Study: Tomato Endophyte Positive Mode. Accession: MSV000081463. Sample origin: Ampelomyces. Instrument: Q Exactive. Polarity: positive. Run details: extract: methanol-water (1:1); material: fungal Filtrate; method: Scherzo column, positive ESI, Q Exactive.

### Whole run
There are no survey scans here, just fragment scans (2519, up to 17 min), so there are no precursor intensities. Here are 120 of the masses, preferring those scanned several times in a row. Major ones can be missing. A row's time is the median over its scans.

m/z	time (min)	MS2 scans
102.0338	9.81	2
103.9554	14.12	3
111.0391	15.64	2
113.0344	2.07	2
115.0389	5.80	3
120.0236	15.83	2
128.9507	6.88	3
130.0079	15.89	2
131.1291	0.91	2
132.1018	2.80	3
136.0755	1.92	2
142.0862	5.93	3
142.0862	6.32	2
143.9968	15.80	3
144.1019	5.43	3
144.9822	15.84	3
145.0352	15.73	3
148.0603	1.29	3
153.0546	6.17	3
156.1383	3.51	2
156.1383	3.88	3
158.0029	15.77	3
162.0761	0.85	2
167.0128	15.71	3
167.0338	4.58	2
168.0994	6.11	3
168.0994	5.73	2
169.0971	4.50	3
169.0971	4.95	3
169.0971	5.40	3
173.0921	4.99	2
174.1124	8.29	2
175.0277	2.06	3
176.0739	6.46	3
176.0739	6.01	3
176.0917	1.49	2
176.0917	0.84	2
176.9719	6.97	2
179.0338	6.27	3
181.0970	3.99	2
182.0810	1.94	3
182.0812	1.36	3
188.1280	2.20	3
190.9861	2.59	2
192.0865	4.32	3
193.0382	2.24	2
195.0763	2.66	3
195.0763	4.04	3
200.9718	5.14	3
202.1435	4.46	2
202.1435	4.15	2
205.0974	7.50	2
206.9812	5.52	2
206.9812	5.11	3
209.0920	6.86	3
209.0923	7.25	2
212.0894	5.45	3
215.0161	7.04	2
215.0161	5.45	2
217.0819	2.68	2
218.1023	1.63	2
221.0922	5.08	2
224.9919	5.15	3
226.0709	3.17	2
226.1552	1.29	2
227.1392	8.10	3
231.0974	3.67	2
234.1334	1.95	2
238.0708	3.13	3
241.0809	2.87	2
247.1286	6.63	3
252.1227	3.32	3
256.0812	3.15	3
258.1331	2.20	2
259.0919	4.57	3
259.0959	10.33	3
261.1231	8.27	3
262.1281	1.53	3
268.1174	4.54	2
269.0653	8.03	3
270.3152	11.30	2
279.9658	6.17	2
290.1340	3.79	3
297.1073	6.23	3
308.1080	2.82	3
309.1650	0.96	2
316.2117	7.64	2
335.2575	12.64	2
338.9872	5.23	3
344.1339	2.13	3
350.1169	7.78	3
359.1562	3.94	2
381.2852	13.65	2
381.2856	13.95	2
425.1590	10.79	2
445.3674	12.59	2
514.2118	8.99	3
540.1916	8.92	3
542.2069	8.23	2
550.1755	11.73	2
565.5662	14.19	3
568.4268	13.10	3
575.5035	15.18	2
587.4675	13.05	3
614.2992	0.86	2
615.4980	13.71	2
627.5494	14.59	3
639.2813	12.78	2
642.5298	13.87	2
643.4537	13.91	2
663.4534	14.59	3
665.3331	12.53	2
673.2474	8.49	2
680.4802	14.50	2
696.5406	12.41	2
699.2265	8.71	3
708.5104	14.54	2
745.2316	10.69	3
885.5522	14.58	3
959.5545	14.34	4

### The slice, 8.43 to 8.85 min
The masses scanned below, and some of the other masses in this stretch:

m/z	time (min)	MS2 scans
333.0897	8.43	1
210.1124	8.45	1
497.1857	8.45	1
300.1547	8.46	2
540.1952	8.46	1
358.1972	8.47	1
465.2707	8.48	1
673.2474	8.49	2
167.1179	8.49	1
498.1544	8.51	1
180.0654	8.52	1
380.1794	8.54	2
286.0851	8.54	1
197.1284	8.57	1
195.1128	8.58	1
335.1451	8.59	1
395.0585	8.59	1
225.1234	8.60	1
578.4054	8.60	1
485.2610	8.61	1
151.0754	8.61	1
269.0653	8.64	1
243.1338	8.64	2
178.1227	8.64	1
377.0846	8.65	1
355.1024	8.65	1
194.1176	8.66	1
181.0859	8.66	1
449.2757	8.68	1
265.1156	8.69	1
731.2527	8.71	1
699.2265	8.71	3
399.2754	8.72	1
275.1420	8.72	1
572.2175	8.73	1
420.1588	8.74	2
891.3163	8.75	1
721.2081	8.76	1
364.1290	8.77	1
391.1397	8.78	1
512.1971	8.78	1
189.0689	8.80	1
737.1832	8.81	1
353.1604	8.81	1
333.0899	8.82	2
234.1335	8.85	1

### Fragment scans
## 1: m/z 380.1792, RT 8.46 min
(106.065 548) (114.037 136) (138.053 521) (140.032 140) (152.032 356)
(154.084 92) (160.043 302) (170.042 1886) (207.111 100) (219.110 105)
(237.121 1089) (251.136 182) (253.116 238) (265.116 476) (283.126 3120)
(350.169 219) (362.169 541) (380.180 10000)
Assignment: C16H27N3NaO6+; most likely C16H27N3O6 as [M+Na]+. No structure assigned. Class: Carboxylic acids and derivatives.
Peaks: 106.065: C7H8N+; 138.053: C5H9NNaO2+; 140.032: C4H7NNaO3+; 152.032: C5H7NNaO3+; 170.042: C5H9NNaO4+; 237.121: C10H18N2NaO3+ (C6H9NO3 lost); 251.136: C11H20N2NaO3+ (C5H7NO3 lost); 253.116: C10H18N2NaO4+ (C6H9NO2 lost); 265.116: C11H18N2NaO4+ (C5H9NO2 lost); 283.126: C11H20N2NaO5+ (C5H7NO lost); 350.169: C15H25N3NaO5+ (CH2O lost); 362.169: C16H25N3NaO5+ (H2O lost); 380.180: precursor

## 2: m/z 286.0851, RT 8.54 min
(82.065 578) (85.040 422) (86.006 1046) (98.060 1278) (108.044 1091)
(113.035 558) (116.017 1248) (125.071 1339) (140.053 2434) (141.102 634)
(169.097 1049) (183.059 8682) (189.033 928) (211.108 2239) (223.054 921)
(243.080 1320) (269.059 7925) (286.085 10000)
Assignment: Tentative composition C11H16N3O4S+.
Peaks: 82.065: C5H8N+; 85.040: C3H5N2O+; 86.006: C3H4NS+; 98.060: C5H8NO+ (C6H8N2O3S lost); 108.044: C6H6NO+ (C5H10N2O3S lost); 113.035: C4H5N2O2+ (C7H11NO2S lost); 116.017: C4H6NOS+ (C7H10N2O3 lost); 125.071: C6H9N2O+ (C5H7NO3S lost); 140.053: C7H10NS+ (C4H6N2O4 lost); 141.102: C7H13N2O+ (C4H3NO3S lost); 169.097: C8H13N2O2+ (C3H3NO2S lost); 183.059: C8H11N2OS+ (C3H5NO3 lost); 189.033: C6H9N2O3S+ (C5H7NO lost); 211.108: C10H15N2O3+ (CHNOS lost); 223.054: C10H11N2O2S+ (CH5NO2 lost); 243.080: C10H15N2O3S+ (HNCO lost); 269.059: C11H13N2O4S+ (NH3 lost); 286.085: precursor

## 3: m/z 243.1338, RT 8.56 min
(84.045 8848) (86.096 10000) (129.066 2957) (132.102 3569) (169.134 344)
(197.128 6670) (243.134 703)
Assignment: Ion formula C11H19N2O4+; adduct and structure open.
Peaks: 84.045: C4H6NO+ (C7H13NO3 lost); 86.096: C5H12N+ (C6H7NO4 lost); 129.066: C5H9N2O2+ (C6H10O2 lost); 132.102: C6H14NO2+ (C5H5NO2 lost); 197.128: C10H17N2O2+ (CH2O2 lost); 243.134: precursor

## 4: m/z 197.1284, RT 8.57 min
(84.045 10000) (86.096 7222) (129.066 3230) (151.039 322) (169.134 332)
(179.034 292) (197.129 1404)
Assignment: Ion formula C10H17N2O2+; adduct and structure open. Class: Carboxylic acids and derivatives.
Peaks: 84.045: C4H6NO+ (C6H11NO lost); 86.096: C5H12N+ (C5H5NO2 lost); 129.066: C5H9N2O2+ (C5H8 lost); 197.129: precursor

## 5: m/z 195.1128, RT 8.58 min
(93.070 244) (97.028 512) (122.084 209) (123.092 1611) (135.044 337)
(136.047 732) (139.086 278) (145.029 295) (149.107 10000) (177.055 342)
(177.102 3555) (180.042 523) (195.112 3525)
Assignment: Ion formula C10H15N2O2+; adduct and structure open.
Peaks: 97.028: C5H5O2+ (C5H10N2 lost); 123.092: C7H11N2+ (C3H4O2 lost); 149.107: C9H13N2+ (CH2O2 lost); 177.102: C10H13N2O+ (H2O lost); 195.112: precursor

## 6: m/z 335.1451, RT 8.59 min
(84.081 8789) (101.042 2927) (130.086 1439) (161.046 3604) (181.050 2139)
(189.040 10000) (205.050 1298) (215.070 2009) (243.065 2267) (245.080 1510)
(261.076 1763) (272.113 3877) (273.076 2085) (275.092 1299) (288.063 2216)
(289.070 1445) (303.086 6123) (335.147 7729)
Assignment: Tentatively Lipoyllysine, NC(CCCCNC(=O)CCCCC1CCSS1)C(=O)O (C14H26N2O3S2, [M+H]+). Class: Dithiolanes. A better scan would help confirm this.
Possible structures for C14H26N2O3S2 [M+H]+ (probability): Lipoyllysine, NC(CCCCNC(=O)CCCCC1CCSS1)C(=O)O (62%); 6-amino-2-[5-(dithiolan-3-yl)pentanoylamino]hexanoic acid, NCCCCC(NC(=O)CCCCC1CCSS1)C(=O)O (3%); other (35%)
Peaks: 84.081: C5H10N+; 101.042: C5H9S+; 130.086: C6H12NO2+; 161.046: C7H13S2+ (C7H14N2O3 lost); 189.040: C8H13OS2+ (C6H14N2O2 lost); 272.113: C13H22NOS2+ (CH5NO2 lost); 335.147: precursor

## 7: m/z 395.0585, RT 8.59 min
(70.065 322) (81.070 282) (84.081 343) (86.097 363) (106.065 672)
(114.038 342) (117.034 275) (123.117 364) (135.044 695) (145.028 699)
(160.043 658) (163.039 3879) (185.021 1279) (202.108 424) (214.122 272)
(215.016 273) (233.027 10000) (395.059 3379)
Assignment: Tentatively 2-O-caffeoylglucaric acid, O=C(C=Cc1ccc(O)c(O)c1)OC(C(=O)O)C(O)C(O)C(O)C(=O)O (C15H16O11, [M+Na]+). Class: Organooxygen compounds.
Possible structures for C15H16O11 [M+Na]+ (probability): 2-O-caffeoylglucaric acid, O=C(C=Cc1ccc(O)c(O)c1)OC(C(=O)O)C(O)C(O)C(O)C(=O)O (58%); O=C(C=Cc1ccc(O)c(O)c1)OC(=O)C(O)C(O)C(O)C(O)C(=O)O (4%); other (38%)
Peaks: 135.044: C8H7O2+; 145.028: C9H5O2+; 163.039: C9H7O3+; 185.021: C9H6NaO3+; 233.027: C6H10NaO8+ (C9H6O3 lost); 395.059: precursor

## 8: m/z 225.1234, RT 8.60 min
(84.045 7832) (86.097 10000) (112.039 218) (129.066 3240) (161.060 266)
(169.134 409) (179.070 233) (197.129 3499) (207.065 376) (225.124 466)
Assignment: Ion formula C11H17N2O3+; adduct and structure open. Class: Carboxylic acids and derivatives.
Possible structures (probability): Pyroglutamylleucine, CC(C)CC(NC(=O)C1CCC(=O)N1)C(=O)O as [M+H-H2O]+ (14%); CC(C)CC1NC(=O)C(CCC(=O)O)NC1=O as [M+H-H2O]+ (13%); CC(C)CC1NC(=O)C2CC(=O)CN2C1=O as [M+H]+ (in silico) (3%); other (70%)
Peaks: 84.045: C4H6NO+ (C7H11NO2 lost); 86.097: C5H12N+ (C6H5NO3 lost); 129.066: C5H9N2O2+ (C6H8O lost); 169.134: C9H17N2O+ (C2O2 lost); 197.129: C10H17N2O2+ (CO lost); 225.124: precursor

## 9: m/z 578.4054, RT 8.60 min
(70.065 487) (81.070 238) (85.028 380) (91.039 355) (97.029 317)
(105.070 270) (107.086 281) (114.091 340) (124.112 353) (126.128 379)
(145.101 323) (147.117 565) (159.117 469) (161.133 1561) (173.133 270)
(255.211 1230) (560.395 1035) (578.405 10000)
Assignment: Ion formula C33H56NO7+; adduct and structure open. Class: Steroids and steroid derivatives.
Peaks: 70.065: C4H8N+; 81.070: C6H9+; 85.028: C4H5O2+; 91.039: C3H7O3+; 97.029: C5H5O2+; 105.070: C8H9+; 107.086: C8H11+; 114.091: C6H12NO+; 124.112: C8H14N+; 126.128: C8H16N+; 145.101: C11H13+; 147.117: C11H15+; 159.117: C12H15+; 161.133: C12H17+; 173.133: C13H17+; 255.211: C19H27+; 560.395: C33H54NO6+ (H2O lost); 578.405: precursor

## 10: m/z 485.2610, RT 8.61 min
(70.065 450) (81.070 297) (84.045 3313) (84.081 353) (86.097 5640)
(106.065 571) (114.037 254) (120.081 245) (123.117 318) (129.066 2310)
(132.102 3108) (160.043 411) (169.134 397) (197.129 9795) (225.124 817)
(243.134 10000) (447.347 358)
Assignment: Tentative composition C22H37N4O8+. Class: Carboxylic acids and derivatives.
Peaks: 70.065: C4H8N+; 84.045: C4H6NO+; 86.097: C5H12N+; 106.065: C7H8N+; 129.066: C5H9N2O2+; 132.102: C6H14NO2+; 197.129: C10H17N2O2+; 225.124: C11H17N2O3+; 243.134: C11H19N2O4+

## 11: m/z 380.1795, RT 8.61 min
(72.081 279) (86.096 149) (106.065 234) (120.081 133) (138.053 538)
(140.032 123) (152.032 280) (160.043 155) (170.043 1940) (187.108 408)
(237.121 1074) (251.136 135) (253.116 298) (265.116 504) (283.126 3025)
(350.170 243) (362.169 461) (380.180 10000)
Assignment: C16H27N3NaO6+; most likely C16H27N3O6 as [M+Na]+. No structure assigned. Class: Carboxylic acids and derivatives.
Peaks: 72.081: C4H10N+; 86.096: C5H12N+; 106.065: C7H8N+; 120.081: C8H10N+; 138.053: C5H9NNaO2+; 140.032: C4H7NNaO3+; 152.032: C5H7NNaO3+; 170.043: C5H9NNaO4+; 187.108: C8H15N2O3+ (C8H12NNaO3 lost); 237.121: C10H18N2NaO3+ (C6H9NO3 lost); 251.136: C11H20N2NaO3+ (C5H7NO3 lost); 253.116: C10H18N2NaO4+ (C6H9NO2 lost); 265.116: C11H18N2NaO4+ (C5H9NO2 lost); 283.126: C11H20N2NaO5+ (C5H7NO lost); 350.170: C15H25N3NaO5+ (CH2O lost); 362.169: C16H25N3NaO5+ (H2O lost); 380.180: precursor

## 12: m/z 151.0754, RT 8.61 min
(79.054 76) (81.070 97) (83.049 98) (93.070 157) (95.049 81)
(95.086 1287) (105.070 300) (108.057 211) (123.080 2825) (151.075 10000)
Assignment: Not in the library, but it fragments like 4-Methylcatechol (Cc1ccc(O)c(O)c1) offset by +26.0157 = +C2H2. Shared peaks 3, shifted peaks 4. So [M+H]+ of C9H10O2. Likely change: C2H2 more (two carbons and a double bond). The formula is firmer than the structure.
Peaks: 79.054: C6H7+ (C3H4O2 lost); 81.070: C6H9+ (C3H2O2 lost); 83.049: C5H7O+ (C4H4O lost); 93.070: C7H9+ (C2H2O2 lost); 95.049: C6H7O+ (C3H4O lost); 95.086: C7H11+ (C2O2 lost); 105.070: C8H9+ (CH2O2 lost); 123.080: C8H11O+ (CO lost); 151.075: precursor

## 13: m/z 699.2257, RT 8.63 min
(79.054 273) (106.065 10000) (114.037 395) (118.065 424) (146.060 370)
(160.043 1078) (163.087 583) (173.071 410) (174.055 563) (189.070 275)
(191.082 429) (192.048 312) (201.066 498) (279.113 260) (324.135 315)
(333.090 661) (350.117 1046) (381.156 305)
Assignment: C32H39N6O8S2+; most likely C32H38N6O8S2 as [M+H]+. No structure assigned. Class: Peptidomimetics.
Possible structures (probability): CC1(C)SC(C(NC(=O)C(N)c2ccccc2)C(=O)NC(C(=O)NC2C(=O)N3C2SC(C)(C)C3C(=O)O)c2ccccc2)NC1C(=O)O as [M+H]+ (47%); Ampicillin, CC1(C)SC2C(NC(=O)C(N)c3ccccc3)C(=O)N2C1C(=O)O as [2M+H]+ (20%); other (33%)
Peaks: 106.065: C7H8N+; 118.065: C8H8N+; 160.043: C6H10NO2S+; 163.087: C9H11N2O+; 173.071: C10H9N2O+; 174.055: C10H8NO2+; 191.082: C10H11N2O2+

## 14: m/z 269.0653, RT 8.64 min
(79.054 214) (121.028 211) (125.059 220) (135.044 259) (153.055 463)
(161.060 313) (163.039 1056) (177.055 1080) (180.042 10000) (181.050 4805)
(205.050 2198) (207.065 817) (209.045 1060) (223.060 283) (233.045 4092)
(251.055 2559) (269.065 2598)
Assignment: Ion formula C12H13O7+; adduct and structure open.
Peaks: 153.055: C8H9O3+ (C4H4O4 lost); 163.039: C9H7O3+ (C3H6O4 lost); 177.055: C10H9O3+ (C2H4O4 lost); 180.042: C9H8O4+•; 181.050: C9H9O4+ (C3H4O3 lost); 205.050: C11H9O4+ (CH2O2 + H2O lost); 207.065: C11H11O4+ (CH2O3 lost); 209.045: C10H9O5+ (C2H4O2 lost); 233.045: C12H9O5+ (2 H2O lost); 251.055: C12H11O6+ (H2O lost); 269.065: precursor

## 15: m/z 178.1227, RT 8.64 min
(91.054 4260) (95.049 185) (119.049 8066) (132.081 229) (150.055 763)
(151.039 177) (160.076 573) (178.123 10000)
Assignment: Ion formula C11H16NO+; adduct and structure open.
Peaks: 91.054: C7H7+ (C4H9NO lost); 119.049: C8H7O+ (C3H9N lost); 178.123: precursor

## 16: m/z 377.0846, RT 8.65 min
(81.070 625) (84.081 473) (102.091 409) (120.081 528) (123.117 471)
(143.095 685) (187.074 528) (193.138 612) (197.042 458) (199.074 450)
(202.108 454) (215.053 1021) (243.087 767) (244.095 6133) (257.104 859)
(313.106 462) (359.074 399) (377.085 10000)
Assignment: Ion formula C16H18NaO9+; adduct and structure open. A better scan would help confirm this.

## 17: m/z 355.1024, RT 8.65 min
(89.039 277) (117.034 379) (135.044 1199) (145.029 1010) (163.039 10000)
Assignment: Level 2: Chlorogenic Acid | C16H18O9 | [M+H]+ | O=C(C=Cc1ccc(O)c(O)c1)OC1CC(O)(C(=O)O)CC(O)C1O The isomer Cryptochlorogenic acid (O=C(C=Cc1ccc(O)c(O)c1)OC1C(O)CC(O)(C(=O)O)CC1O) fits about as well.
Peaks: 89.039: C7H5+; 117.034: C8H5O+; 135.044: C8H7O2+; 145.029: C9H5O2+; 163.039: C9H7O3+ (C7H12O6 lost)

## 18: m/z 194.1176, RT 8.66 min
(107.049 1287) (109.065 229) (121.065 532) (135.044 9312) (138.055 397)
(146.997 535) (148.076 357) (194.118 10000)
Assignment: Ion formula C11H16NO2+; adduct and structure open.
Peaks: 107.049: C7H7O+ (C4H9NO lost); 121.065: C8H9O+ (C3H7NO lost); 135.044: C8H7O2+ (C3H9N lost); 138.055: C7H8NO2+ (C4H8 lost); 194.118: precursor

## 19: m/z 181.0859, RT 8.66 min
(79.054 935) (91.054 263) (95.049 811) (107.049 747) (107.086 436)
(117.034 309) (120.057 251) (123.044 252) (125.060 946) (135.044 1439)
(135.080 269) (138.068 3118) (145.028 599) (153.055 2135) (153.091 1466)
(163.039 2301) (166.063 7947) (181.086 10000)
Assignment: C10H13O3+; most likely C10H12O3 as [M+H]+. No structure assigned.
Peaks: 79.054: C6H7+ (C4H6O3 lost); 95.049: C6H7O+ (C4H6O2 lost); 107.049: C7H7O+ (C3H6O2 lost); 107.086: C8H11+ (C2H2O3 lost); 125.060: C7H9O2+ (C3H4O lost); 135.044: C8H7O2+ (C2H6O lost); 138.068: C8H10O2+•; 153.055: C8H9O3+ (C2H4 lost); 153.091: C9H13O2+ (CO lost); 166.063: C9H10O3+•; 181.086: precursor

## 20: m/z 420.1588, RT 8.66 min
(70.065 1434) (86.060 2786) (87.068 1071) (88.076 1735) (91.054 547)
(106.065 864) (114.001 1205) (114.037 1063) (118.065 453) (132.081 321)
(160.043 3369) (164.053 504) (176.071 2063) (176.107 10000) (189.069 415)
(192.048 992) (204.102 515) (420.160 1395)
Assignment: C20H26N3O5S+; most likely C20H25N3O5S as [M+H]+. No structure assigned.
Possible structures for C20H25N3O5S [M+H]+ (probability): CC(=O)C(C)NC(C(=O)NC1C(=O)N2C1SC(C)(C)C2C(=O)O)c1ccccc1 (in silico) (15%); other (85%)
Peaks: 70.065: C4H8N+; 86.060: C4H8NO+; 88.076: C4H10NO+; 91.054: C7H7+; 106.065: C7H8N+; 114.001: C4H4NOS+; 114.037: C5H8NS+; 118.065: C8H8N+; 160.043: C6H10NO2S+; 164.053: C9H10NS+; 176.071: C10H10NO2+; 176.107: C11H14NO+; 192.048: C10H10NOS+; 204.102: C12H14NO2+; 420.160: precursor

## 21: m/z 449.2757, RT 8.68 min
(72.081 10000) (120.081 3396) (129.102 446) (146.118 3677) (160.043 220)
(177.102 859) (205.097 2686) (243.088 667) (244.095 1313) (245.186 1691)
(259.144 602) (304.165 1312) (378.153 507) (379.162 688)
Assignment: Tentative composition C23H37N4O5+. Another ion of the same compound would help confirm this.
Peaks: 72.081: C4H10N+; 120.081: C8H10N+; 129.102: C6H13N2O+; 146.118: C7H16NO2+; 177.102: C10H13N2O+; 205.097: C11H13N2O2+; 243.088: C12H11N4O2+; 244.095: C12H12N4O2+•; 245.186: C12H25N2O3+; 259.144: C15H19N2O2+ (C8H18N2O3 lost); 304.165: C16H22N3O3+ (C7H15NO2 lost)

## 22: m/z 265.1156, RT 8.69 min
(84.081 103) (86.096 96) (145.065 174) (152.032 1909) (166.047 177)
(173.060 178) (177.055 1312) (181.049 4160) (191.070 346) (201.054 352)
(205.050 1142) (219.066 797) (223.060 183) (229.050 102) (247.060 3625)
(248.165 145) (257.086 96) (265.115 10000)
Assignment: Tentative composition C11H18N2NaO4+. Another ion of the same compound would help confirm this.
Peaks: 145.065: C10H9O+; 152.032: C5H7NNaO3+ (C6H11NO lost); 166.047: C6H9NNaO3+ (C5H9NO lost); 173.060: C11H9O2+; 177.055: C10H9O3+; 181.049: C9H9O4+; 191.070: C11H11O3+; 265.115: precursor

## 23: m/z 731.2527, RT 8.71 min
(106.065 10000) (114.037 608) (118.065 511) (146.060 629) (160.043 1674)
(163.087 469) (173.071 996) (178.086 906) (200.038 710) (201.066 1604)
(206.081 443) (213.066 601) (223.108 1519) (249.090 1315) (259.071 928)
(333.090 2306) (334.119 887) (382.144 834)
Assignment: C33H43N6O9S2+; most likely C33H42N6O9S2 as [M+H]+. No structure assigned. Class: Carboxylic acids and derivatives.
Possible structures for C33H42N6O9S2 [M+H]+ (probability): COC(=O)C(NC(=O)C(NC(=O)C(NC(=O)C(N)c1ccccc1)C1NC(C(=O)O)C(C)(C)S1)c1ccccc1)C1NC(C(=O)O)C(C)(C)S1 (in silico) (15%); other (85%)
Peaks: 106.065: C7H8N+; 114.037: C5H8NS+; 118.065: C8H8N+; 146.060: C9H8NO+; 160.043: C6H10NO2S+; 163.087: C9H11N2O+; 173.071: C10H9N2O+; 178.086: C10H12NO2+; 200.038: C8H10NO3S+; 206.081: C11H12NO3+; 223.108: C11H15N2O3+

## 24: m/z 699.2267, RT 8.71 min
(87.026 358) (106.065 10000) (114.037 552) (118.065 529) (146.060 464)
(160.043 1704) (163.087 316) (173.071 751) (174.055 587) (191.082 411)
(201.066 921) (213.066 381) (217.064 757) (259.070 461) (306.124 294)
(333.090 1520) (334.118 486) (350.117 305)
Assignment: Ion formula C32H39N6O8S2+; adduct and structure open.
Peaks: 106.065: C7H8N+; 114.037: C5H8NS+; 118.065: C8H8N+; 146.060: C9H8NO+; 160.043: C6H10NO2S+; 173.071: C10H9N2O+; 174.055: C10H8NO2+; 191.082: C10H11N2O2+

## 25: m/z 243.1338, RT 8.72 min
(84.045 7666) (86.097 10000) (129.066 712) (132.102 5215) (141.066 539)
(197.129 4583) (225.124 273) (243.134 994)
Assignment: C11H19N2O4+; most likely C11H18N2O4 as [M+H]+. No structure assigned. Class: Carboxylic acids and derivatives.
Possible structures for C11H18N2O4 [M+H]+ (probability): 3-(5-butan-2-yl-3,6-dioxopiperazin-2-yl)propanoic acid, CCC(C)C1NC(=O)C(CCC(=O)O)NC1=O (4%); PyroglutamylIsoleucine, CCC(C)C(NC(=O)C1CCC(=O)N1)C(=O)O (4%); Pyroglutamylleucine, CC(C)CC(NC(=O)C1CCC(=O)N1)C(=O)O (4%); other (88%)
Peaks: 84.045: C4H6NO+ (C7H13NO3 lost); 86.097: C5H12N+ (C6H7NO4 lost); 129.066: C5H9N2O2+ (C6H10O2 lost); 132.102: C6H14NO2+ (C5H5NO2 lost); 141.066: C6H9N2O2+ (C5H10O2 lost); 197.129: C10H17N2O2+ (CH2O2 lost); 243.134: precursor

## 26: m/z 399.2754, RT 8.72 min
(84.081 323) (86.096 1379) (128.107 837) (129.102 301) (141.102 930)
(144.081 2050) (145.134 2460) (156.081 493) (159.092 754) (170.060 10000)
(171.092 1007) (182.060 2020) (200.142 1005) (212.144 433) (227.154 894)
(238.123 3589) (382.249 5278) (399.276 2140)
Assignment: C23H35N4O2+; most likely C23H34N4O2 as [M+H]+. No structure assigned. Class: Carboxylic acids and derivatives.
Possible structures for C23H34N4O2 [M+H]+ (probability): CC(=O)NCCCCCNC(=O)C1Cc2c[nH]c3cccc(c23)C(CC(C)C)N1 (in silico) (14%); other (86%)
Peaks: 86.096: C5H12N+; 128.107: C7H14NO+; 141.102: C7H13N2O+; 144.081: C10H10N+; 145.134: C7H17N2O+; 156.081: C11H10N+; 159.092: C10H11N2+; 170.060: C11H8NO+; 171.092: C11H11N2+; 182.060: C12H8NO+; 212.144: C15H18N+ (C8H17N3O2 lost); 227.154: C15H19N2+ (C8H16N2O2 lost); 238.123: C16H16NO+ (C7H19N3O lost); 382.249: C23H32N3O2+ (NH3 lost); 399.276: precursor

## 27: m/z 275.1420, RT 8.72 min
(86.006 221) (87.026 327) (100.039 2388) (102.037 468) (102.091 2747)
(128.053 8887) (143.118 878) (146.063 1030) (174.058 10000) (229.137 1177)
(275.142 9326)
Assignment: Tentative composition C12H23N2O3S+. Class: Carboxylic acids and derivatives.
Peaks: 100.039: C4H6NO2+ (C8H17NOS lost); 102.037: C4H8NS+ (C8H15NO3 lost); 102.091: C5H12NO+ (C7H11NO2S lost); 128.053: C6H10NS+ (C6H13NO3 lost); 143.118: C7H15N2O+ (C5H8O2S lost); 146.063: C6H12NOS+ (C6H11NO2 lost); 174.058: C7H12NO2S+ (C5H11NO lost); 229.137: C11H21N2OS+ (CH2O2 lost); 275.142: precursor

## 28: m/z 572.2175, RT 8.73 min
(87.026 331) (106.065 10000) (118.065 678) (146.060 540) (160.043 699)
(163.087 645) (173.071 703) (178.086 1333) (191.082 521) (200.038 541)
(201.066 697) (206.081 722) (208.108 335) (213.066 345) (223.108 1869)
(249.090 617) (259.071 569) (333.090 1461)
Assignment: C27H34N5O7S+; most likely C27H33N5O7S as [M+H]+. No structure assigned.
Peaks: 106.065: C7H8N+; 118.065: C8H8N+; 146.060: C9H8NO+; 160.043: C6H10NO2S+; 163.087: C9H11N2O+; 173.071: C10H9N2O+; 178.086: C10H12NO2+; 191.082: C10H11N2O2+; 200.038: C8H10NO3S+; 206.081: C11H12NO3+; 223.108: C11H15N2O3+

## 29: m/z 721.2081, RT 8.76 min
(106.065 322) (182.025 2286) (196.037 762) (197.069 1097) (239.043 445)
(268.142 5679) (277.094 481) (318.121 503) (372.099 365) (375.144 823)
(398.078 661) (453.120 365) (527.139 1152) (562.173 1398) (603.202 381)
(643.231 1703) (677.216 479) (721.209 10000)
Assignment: Comes out with scan 13, and together they fit one molecule, C32H38N6O8S2, as [M+H]+ there and [M+Na]+ here. Likely CC1(C)SC(C(NC(=O)C(N)c2ccccc2)C(=O)NC(C(=O)NC2C(=O)N3C2SC(C)(C)C3C(=O)O)c2ccccc2)NC1C(=O)O or a close isomer (C32H38N6O8S2, [M+Na]+). Class: Peptidomimetics.
Peaks: 106.065: C7H8N+; 182.025: C6H9NNaO2S+; 196.037: C10H7NNaO2+; 197.069: C10H10N2NaO+; 239.043: C11H8N2NaO3+; 268.142: C14H19N3NaO+; 643.231: C31H36N6NaO6S+ (CH2O2S lost); 677.216: C31H38N6NaO6S2+ (CO2 lost); 721.209: precursor

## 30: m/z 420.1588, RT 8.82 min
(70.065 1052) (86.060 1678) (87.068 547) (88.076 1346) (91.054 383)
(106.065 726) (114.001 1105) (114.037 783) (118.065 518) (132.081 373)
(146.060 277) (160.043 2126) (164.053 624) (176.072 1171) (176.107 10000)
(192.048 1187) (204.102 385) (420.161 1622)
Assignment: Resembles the [M+H]+ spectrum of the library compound (CC(CO)NC(C(=O)NC1C(=O)N2C1SC(C)(C)C2C(=O)O)c1ccccc1, m/z 408.1588); the precursor differs by +C. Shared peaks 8, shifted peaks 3. Likely C20H25N3O5S, observed as [M+H]+. The scaffold is a hypothesis.
Peaks: 70.065: C4H8N+; 88.076: C4H10NO+; 106.065: C7H8N+; 114.001: C4H4NOS+; 118.065: C8H8N+; 146.060: C9H8NO+; 160.043: C6H10NO2S+; 164.053: C9H10NS+; 176.107: C11H14NO+; 192.048: C10H10NOS+; 420.161: precursor

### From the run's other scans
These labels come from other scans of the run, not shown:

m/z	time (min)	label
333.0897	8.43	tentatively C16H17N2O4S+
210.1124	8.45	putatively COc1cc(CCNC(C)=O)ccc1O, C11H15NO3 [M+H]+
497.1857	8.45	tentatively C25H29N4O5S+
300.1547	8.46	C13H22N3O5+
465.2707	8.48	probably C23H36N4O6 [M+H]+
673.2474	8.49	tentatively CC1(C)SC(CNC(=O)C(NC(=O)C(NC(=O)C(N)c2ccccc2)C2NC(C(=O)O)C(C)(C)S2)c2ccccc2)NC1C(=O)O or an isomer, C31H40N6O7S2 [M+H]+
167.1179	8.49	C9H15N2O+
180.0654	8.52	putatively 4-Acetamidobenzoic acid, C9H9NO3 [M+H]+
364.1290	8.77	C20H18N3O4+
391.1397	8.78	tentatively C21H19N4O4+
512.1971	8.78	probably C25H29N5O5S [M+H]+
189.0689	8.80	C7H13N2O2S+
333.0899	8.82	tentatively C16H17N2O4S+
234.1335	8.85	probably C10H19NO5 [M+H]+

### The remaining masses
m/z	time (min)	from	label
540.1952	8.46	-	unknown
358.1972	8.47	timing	probably [M+H]+ of the molecule that gives 380.1794 (C16H27N3O6)
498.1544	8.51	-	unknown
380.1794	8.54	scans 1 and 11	probably C16H27N3O6 [M+Na]+
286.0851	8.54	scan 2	tentatively C11H16N3O4S+
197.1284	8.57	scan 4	C10H17N2O2+
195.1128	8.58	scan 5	C10H15N2O2+
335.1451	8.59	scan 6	tentatively Lipoyllysine, C14H26N2O3S2 [M+H]+
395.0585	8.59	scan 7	tentatively 2-O-caffeoylglucaric acid, C15H16O11 [M+Na]+
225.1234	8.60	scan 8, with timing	probably [M+H-H2O]+ of the molecule that gives 243.1338 (C11H18N2O4)
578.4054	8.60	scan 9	C33H56NO7+
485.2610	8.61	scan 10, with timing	probably [2M+H]+ of the molecule that gives 243.1338 (C11H18N2O4)
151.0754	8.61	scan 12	probably C9H10O2 [M+H]+
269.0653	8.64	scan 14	C12H13O7+
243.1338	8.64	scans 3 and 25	probably C11H18N2O4 [M+H]+
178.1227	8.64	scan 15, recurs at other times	C11H16NO+ (perhaps background, or a peak's tail)
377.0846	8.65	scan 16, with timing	probably [M+Na]+ of the molecule that gives 355.1024 (putatively Chlorogenic Acid or an isomer)
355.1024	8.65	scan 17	putatively Chlorogenic Acid or an isomer, C16H18O9 [M+H]+
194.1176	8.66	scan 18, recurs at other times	C11H16NO2+ (perhaps background, or a peak's tail)
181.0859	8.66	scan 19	probably C10H12O3 [M+H]+
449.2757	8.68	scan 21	tentatively C23H37N4O5+
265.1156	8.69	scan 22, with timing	probably [M+Na]+ of the molecule that gives 243.1338 (C11H18N2O4)
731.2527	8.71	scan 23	probably C33H42N6O9S2 [M+H]+
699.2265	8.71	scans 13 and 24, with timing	probably [M+H]+ of the molecule that gives 721.2081 (C32H38N6O8S2)
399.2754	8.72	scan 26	probably C23H34N4O2 [M+H]+
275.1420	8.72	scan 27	tentatively C12H23N2O3S+
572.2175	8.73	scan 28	probably C27H33N5O7S [M+H]+
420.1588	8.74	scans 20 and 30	probably C20H25N3O5S [M+H]+
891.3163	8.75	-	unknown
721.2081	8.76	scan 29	likely CC1(C)SC(C(NC(=O)C(N)c2ccccc2)C(=O)NC(C(=O)NC2C(=O)N3C2SC(C)(C)C3C(=O)O)c2ccccc2)NC1C(=O)O or an isomer, C32H38N6O8S2 [M+Na]+
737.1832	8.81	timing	probably [M+K]+ of the molecule that gives 721.2081 (C32H38N6O8S2)
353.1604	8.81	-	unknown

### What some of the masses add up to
- At 8.54 min, 2 masses probably come from one molecule, C16H27N3O6: 380.1794 [M+Na]+ and 358.1972 [M+H]+.
- At 8.64 min, 4 masses probably come from one molecule, C11H18N2O4: 243.1338 [M+H]+, 265.1156 [M+Na]+, 225.1234 [M+H-H2O]+ and 485.2610 [2M+H]+.
- At 8.65 min, 2 masses probably come from one molecule, putatively Chlorogenic Acid or an isomer (C16H18O9): 355.1024 [M+H]+ and 377.0846 [M+Na]+.
- At 8.76 min, 3 masses probably come from one molecule, likely CC1(C)SC(C(NC(=O)C(N)c2ccccc2)C(=O)NC(C(=O)NC2C(=O)N3C2SC(C)(C)C3C(=O)O)c2ccccc2)NC1C(=O)O or an isomer (C32H38N6O8S2): 721.2081 [M+Na]+, 699.2265 [M+H]+ and 737.1832 [M+K]+.